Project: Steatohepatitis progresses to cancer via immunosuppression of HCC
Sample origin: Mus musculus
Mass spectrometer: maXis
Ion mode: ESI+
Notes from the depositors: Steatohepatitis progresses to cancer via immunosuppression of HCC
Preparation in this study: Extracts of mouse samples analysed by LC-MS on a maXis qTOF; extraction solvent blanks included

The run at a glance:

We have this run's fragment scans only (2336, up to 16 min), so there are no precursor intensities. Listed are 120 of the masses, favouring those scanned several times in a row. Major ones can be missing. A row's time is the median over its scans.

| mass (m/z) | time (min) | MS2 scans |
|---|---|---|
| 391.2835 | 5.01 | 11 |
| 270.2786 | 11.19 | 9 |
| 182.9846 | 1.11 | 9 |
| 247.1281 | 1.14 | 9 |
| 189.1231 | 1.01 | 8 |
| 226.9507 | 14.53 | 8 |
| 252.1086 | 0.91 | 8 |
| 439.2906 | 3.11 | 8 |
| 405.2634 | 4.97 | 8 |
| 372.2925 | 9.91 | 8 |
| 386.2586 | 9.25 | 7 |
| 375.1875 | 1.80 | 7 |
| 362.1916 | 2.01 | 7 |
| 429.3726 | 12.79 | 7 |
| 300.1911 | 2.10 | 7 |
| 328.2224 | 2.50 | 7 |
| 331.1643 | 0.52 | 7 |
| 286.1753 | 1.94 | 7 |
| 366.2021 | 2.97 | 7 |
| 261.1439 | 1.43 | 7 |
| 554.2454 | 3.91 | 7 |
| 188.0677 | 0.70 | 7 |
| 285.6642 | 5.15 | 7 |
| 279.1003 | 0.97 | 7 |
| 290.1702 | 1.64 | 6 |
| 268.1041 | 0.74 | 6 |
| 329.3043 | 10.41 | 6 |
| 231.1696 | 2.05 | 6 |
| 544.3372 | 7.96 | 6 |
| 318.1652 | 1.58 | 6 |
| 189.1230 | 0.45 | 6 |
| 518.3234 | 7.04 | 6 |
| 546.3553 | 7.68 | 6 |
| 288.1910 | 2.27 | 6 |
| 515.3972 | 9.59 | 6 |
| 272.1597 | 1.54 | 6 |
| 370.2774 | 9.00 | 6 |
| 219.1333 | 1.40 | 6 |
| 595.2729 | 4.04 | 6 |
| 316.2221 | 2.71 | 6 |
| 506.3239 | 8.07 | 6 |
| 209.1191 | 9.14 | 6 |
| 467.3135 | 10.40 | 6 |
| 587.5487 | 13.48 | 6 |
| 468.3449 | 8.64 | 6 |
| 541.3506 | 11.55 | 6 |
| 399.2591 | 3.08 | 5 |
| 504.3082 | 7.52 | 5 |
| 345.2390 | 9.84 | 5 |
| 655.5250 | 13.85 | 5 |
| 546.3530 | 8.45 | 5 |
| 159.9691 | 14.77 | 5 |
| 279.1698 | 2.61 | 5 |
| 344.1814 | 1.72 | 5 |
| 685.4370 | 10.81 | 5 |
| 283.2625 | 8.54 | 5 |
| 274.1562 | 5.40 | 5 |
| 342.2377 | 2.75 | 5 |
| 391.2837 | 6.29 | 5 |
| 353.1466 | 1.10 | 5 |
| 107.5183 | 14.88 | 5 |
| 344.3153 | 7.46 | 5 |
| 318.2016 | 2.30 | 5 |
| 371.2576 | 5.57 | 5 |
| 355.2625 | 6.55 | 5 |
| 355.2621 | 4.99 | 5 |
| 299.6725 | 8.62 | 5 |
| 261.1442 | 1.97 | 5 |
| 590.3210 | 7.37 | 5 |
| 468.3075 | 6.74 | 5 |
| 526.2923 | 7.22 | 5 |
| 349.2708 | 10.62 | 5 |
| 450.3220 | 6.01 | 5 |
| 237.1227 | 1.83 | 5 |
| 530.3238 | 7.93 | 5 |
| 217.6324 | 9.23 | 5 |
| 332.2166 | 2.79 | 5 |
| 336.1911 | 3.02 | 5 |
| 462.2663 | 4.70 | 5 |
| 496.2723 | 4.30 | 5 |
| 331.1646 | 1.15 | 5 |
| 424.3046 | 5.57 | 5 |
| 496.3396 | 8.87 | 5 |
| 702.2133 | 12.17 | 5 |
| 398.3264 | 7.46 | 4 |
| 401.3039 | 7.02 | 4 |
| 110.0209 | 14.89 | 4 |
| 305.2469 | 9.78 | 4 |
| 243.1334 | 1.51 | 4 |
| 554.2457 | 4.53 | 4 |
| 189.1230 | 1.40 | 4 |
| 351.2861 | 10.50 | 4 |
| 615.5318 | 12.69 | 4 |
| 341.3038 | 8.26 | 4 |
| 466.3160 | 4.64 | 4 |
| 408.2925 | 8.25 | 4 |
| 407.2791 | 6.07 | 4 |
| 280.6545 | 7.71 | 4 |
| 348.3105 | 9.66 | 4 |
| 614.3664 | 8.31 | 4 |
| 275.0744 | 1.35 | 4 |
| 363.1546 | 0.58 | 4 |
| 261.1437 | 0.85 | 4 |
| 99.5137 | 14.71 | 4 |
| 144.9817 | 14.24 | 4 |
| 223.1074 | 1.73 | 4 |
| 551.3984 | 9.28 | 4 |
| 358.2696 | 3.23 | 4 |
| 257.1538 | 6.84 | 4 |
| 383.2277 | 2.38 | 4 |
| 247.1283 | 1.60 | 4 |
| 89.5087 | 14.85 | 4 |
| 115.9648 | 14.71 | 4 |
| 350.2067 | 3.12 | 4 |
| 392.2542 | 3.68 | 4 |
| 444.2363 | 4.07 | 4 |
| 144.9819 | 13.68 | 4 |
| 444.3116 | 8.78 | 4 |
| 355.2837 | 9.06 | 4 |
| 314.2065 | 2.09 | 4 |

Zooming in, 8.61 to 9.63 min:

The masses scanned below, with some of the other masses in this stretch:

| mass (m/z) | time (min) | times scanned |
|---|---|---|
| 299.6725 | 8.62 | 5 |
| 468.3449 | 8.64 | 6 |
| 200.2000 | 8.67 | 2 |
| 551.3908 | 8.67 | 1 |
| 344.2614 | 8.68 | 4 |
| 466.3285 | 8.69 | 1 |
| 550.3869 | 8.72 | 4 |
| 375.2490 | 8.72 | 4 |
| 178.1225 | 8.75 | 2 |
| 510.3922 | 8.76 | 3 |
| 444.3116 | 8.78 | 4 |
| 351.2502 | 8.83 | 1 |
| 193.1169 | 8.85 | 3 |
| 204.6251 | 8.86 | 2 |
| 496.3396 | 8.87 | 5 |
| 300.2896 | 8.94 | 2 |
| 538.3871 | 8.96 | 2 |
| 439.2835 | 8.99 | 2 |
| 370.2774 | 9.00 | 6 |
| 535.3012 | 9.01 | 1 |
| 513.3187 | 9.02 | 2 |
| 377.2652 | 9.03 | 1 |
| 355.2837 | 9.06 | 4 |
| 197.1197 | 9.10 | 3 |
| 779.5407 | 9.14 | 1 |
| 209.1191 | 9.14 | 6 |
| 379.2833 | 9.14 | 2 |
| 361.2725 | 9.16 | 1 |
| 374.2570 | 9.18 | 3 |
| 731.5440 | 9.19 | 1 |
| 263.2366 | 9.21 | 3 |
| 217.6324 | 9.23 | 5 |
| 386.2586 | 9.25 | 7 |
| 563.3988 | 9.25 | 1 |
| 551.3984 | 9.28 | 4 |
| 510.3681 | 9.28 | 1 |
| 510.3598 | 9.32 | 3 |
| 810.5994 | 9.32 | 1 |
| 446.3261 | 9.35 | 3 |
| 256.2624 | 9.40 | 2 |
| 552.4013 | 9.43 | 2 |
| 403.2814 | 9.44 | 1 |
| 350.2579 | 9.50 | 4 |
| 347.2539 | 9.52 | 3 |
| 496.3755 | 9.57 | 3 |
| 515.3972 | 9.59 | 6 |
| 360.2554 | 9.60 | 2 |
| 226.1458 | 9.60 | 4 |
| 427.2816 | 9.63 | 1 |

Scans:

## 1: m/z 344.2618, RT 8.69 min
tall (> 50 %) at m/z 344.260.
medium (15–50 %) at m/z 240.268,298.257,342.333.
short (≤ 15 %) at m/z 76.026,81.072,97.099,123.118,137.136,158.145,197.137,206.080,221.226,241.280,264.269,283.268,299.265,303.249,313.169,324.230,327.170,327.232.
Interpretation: Ion formula probably C19H38NO2S+. This scan alone may not settle the call.

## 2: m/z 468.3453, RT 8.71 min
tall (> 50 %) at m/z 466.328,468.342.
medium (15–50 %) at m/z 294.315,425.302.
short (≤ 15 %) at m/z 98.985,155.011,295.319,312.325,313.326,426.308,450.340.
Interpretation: Ion formula C23H51NO6P+; adduct and structure open.

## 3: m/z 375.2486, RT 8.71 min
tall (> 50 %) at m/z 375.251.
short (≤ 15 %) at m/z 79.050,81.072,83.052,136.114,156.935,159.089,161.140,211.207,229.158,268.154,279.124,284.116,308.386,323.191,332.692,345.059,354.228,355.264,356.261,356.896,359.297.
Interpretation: Ion formula probably C21H36NaO4+. This scan alone may not settle the call.

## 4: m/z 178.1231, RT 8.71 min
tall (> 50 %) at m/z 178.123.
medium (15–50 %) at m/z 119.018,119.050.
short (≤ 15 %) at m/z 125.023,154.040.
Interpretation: Ion formula C11H16NO+; adduct and structure open. This scan alone may not settle the call.

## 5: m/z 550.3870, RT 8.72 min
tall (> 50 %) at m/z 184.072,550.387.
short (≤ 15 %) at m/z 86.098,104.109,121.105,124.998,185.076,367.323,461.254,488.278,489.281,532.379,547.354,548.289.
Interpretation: Ion formula C28H57NO7P+; adduct and structure open. This scan alone may not settle the call.

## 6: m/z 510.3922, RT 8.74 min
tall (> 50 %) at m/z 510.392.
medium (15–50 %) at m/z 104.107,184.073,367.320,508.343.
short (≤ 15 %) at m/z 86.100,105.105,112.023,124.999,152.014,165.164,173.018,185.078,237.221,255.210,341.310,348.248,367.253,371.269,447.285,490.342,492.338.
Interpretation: Tentatively the lipid LPC O-18:0 (C26H56NO6P, [M+H]+).
Fragment ions:
m/z 104.107 C5H14NO+
m/z 124.999 C2H6O4P+
m/z 165.164 C12H21+
m/z 184.073 C5H15NO4P+
m/z 237.221 C16H29O+
m/z 255.210 C19H27+
m/z 367.320 C23H43O3+
m/z 510.392 precursor

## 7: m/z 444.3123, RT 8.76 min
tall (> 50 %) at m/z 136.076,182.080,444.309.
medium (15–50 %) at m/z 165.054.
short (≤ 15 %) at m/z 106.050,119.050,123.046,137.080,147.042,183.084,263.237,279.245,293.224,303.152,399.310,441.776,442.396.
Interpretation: Ion formula probably C27H42NO4+. This scan alone may not settle the call.

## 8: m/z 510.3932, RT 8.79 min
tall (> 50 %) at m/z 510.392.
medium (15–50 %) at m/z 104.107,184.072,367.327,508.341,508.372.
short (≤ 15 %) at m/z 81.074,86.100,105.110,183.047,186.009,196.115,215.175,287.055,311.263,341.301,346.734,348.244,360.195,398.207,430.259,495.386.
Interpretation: Ion formula C26H57NO6P+; adduct and structure open. This scan alone may not settle the call.

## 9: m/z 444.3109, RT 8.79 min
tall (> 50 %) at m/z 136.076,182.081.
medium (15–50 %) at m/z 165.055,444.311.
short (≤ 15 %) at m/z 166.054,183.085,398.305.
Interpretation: Tentatively the lipid FA 18:2 amide of tyrosine (C27H41NO4, [M+H]+).
Fragment ions:
m/z 136.076 C8H10NO+
m/z 165.055 C9H9O3+
m/z 182.081 C9H12NO3+
m/z 398.305 C26H40NO2+ (CH2O2 lost)
m/z 444.311 precursor

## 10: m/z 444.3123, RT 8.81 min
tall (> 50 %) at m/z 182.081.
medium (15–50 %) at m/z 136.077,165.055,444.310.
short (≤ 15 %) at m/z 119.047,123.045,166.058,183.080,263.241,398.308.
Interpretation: Tentatively the lipid FA 18:2 amide of tyrosine (C27H41NO4, [M+H]+). This scan alone may not settle the call.
Fragment ions:
m/z 123.045 C7H7O2+
m/z 165.055 C9H9O3+
m/z 182.081 C9H12NO3+
m/z 183.080 C13H11O+
m/z 444.310 precursor

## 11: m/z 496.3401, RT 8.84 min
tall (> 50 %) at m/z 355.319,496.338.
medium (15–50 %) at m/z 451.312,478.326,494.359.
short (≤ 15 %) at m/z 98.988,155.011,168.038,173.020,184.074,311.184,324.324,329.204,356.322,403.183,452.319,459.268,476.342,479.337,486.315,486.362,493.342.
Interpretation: Ion formula C24H51NO7P+; adduct and structure open.

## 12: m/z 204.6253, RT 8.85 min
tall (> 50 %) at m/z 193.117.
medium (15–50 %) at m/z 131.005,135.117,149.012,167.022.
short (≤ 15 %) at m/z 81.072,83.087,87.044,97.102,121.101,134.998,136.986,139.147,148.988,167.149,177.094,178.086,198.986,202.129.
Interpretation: No confident formula. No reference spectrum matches.

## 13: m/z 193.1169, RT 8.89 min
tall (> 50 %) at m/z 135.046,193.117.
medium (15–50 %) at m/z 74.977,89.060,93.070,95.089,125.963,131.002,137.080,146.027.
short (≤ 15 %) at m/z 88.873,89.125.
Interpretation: Fragments with one fitting formula: 89.060 C4H9O2+. Possible markers: 89.060 (polyethylene glycol unit). No confident formula. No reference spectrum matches.

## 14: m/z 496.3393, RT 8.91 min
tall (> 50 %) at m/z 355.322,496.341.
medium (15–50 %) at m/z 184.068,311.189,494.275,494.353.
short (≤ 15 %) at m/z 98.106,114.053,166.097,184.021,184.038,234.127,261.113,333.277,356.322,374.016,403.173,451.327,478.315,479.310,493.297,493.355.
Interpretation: Ion formula probably C24H51NO7P+.

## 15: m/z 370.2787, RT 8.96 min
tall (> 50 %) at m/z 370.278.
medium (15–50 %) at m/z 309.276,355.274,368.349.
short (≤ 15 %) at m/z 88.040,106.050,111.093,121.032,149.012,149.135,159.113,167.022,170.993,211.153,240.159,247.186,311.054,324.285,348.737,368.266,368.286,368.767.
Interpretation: Fragments with one fitting formula: 106.050 C3H8NO3+, 88.040 C3H6NO2+. No confident formula. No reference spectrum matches.

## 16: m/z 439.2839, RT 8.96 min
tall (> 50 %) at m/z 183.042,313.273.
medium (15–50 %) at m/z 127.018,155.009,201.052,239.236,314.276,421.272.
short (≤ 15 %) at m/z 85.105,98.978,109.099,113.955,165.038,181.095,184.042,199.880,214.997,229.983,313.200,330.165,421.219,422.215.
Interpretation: [M+H]+ of C21H43O7P; a weak lead is CCCCCCCCCCCCCCCC(=O)OCC(O)COP(=O)(O)OCC or something close to it.
Fragment ions:
m/z 183.042 C5H12O5P+
m/z 201.052 C5H14O6P+
m/z 239.236 C16H31O+
m/z 313.273 C19H37O3+
m/z 421.272 C21H42O6P+ (H2O lost)

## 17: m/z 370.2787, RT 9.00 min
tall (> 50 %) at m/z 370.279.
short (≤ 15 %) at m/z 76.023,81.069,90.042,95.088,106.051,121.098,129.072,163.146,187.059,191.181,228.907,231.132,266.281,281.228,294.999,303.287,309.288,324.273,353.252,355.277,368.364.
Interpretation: Losses from the precursor: NH3 to 353.252, CH2O2 to 324.273. Fragments with one fitting formula: 106.051 C3H8NO3+, 81.069 C6H9+. No confident formula. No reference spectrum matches.

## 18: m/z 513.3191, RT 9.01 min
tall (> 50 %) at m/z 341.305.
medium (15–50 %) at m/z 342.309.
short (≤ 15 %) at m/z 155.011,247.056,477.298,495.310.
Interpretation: Probably LPG 18:0, C24H49O9P, as [M+H]+.
Fragment ions:
m/z 155.011 C3H8O5P+
m/z 341.305 C21H41O3+
m/z 477.298 C24H46O7P+ (2 H2O lost)
m/z 495.310 C24H48O8P+ (H2O lost)

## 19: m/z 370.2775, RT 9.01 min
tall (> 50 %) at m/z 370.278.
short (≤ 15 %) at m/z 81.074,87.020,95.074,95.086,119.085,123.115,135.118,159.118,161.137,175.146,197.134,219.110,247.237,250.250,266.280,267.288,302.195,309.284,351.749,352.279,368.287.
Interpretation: Fragments with one fitting formula: 135.118 C10H15+, 119.085 C9H11+, 95.086 C7H11+. No confident formula. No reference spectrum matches.

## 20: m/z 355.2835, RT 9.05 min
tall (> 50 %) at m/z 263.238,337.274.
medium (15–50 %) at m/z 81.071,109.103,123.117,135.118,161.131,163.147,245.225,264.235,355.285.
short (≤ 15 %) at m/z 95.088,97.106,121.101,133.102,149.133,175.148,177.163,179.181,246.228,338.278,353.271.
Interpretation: Probably MG 18:2, C21H38O4, as [M+H]+.

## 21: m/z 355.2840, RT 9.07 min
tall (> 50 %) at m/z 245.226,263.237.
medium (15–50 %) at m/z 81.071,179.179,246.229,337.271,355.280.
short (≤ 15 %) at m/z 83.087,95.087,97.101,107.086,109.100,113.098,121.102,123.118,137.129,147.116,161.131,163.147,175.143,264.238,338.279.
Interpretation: Probably MG 18:2, C21H38O4, as [M+H]+. This scan alone may not settle the call.
Fragment ions:
m/z 97.101 C7H13+
m/z 107.086 C8H11+
m/z 109.100 C8H13+
m/z 123.118 C9H15+
m/z 147.116 C11H15+
m/z 179.179 C13H23+
m/z 245.226 C18H29+
m/z 263.237 C18H31O+ (C3H8O3 lost)

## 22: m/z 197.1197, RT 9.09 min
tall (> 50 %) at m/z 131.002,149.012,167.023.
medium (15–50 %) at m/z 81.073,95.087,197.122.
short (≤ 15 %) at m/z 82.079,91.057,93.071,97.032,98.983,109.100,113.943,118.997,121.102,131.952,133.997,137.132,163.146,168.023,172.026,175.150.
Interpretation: Fragments with one fitting formula: 121.102 C9H13+. No confident formula. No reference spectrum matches.

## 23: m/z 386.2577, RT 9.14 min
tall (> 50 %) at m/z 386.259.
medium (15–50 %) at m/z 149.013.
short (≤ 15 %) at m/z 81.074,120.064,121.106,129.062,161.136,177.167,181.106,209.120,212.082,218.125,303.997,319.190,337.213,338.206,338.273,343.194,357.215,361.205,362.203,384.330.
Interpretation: No confident formula. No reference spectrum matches.

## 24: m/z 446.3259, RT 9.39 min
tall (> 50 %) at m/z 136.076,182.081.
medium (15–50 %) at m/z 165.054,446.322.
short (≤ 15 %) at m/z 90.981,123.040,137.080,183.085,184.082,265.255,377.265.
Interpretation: Ion formula C27H44NO4+; adduct and structure open. Likely class: Carboxylic acids and derivatives. This scan alone may not settle the call.
Fragment ions:
m/z 136.076 C8H10NO+
m/z 165.054 C9H9O3+
m/z 182.081 C9H12NO3+
m/z 446.322 precursor

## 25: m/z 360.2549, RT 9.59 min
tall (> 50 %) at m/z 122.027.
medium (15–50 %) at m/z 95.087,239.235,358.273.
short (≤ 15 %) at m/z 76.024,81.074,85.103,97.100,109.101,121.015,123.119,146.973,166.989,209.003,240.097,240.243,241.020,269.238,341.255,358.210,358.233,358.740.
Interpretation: Fragments with one fitting formula: 109.101 C8H13+, 97.100 C7H13+. No confident formula. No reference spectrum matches.

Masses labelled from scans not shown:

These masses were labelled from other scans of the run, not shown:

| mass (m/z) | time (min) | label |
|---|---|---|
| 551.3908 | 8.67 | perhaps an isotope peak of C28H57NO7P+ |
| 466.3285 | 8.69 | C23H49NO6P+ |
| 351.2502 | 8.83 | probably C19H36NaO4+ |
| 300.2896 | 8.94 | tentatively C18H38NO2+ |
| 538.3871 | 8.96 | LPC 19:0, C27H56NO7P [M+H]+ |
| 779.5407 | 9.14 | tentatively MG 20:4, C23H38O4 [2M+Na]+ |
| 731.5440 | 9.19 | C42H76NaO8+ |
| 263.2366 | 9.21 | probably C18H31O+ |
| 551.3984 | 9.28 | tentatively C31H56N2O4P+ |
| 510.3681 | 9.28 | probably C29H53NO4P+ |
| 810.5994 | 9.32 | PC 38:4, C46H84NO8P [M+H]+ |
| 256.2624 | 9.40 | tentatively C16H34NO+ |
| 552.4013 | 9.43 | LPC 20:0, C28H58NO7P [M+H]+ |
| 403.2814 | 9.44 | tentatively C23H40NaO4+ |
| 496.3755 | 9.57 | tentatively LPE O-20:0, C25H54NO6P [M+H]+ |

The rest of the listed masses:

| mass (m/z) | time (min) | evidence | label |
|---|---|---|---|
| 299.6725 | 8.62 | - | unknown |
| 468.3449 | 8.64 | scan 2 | probably C23H51NO6P+ |
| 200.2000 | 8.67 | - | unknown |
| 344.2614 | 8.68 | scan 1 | tentatively C19H38NO2S+ |
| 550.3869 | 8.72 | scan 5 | probably C28H57NO7P+ |
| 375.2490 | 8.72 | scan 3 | tentatively C21H36NaO4+ |
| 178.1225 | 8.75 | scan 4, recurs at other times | probably C11H16NO+ (perhaps background, or a peak's tail) |
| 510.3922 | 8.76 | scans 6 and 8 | tentatively LPC O-18:0, C26H56NO6P [M+H]+ |
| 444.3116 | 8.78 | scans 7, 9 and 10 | tentatively FA 18:2 amide of tyrosine, C27H41NO4 [M+H]+ |
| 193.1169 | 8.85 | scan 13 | unknown |
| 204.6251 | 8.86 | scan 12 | unknown |
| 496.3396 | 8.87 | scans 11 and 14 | probably C24H51NO7P+ |
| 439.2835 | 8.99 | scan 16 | tentatively CCCCCCCCCCCCCCCC(=O)OCC(O)COP(=O)(O)OCC or an isomer, C21H43O7P [M+H]+ |
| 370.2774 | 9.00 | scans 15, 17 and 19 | unknown |
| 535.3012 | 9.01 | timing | probably [M+Na]+ of the molecule that gives 513.3187 (likely LPG 18:0) |
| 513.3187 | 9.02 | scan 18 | likely LPG 18:0, C24H49O9P [M+H]+ |
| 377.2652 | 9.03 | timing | probably [M+Na]+ of the molecule that gives 355.2837 (likely MG 18:2) |
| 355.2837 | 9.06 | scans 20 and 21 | likely MG 18:2, C21H38O4 [M+H]+ |
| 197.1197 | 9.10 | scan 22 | unknown |
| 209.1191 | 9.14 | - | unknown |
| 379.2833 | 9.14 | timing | probably [M+H]+ of the molecule that gives 779.5407 (tentatively MG 20:4) |
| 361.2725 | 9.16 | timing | probably [M+H-H2O]+ of the molecule that gives 779.5407 (tentatively MG 20:4) |
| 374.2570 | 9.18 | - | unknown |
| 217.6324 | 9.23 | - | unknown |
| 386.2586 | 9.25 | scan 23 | unknown |
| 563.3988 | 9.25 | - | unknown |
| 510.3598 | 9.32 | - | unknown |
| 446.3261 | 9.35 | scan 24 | probably C27H44NO4+ |
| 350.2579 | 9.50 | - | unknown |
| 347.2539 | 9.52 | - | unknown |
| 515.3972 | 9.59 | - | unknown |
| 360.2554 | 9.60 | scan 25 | unknown |
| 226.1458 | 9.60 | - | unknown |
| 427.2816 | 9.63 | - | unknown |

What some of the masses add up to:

- At 9.02 min, 2 masses probably come from one molecule, likely LPG 18:0 (C24H49O9P): 513.3187 [M+H]+ and 535.3012 [M+Na]+.
- At 9.06 min, 2 masses probably come from one molecule, likely MG 18:2 (C21H38O4): 355.2837 [M+H]+ and 377.2652 [M+Na]+.
- At 9.14 min, 3 masses probably come from one molecule, tentatively MG 20:4 (C23H38O4): 779.5407 [2M+Na]+, 379.2833 [M+H]+ and 361.2725 [M+H-H2O]+.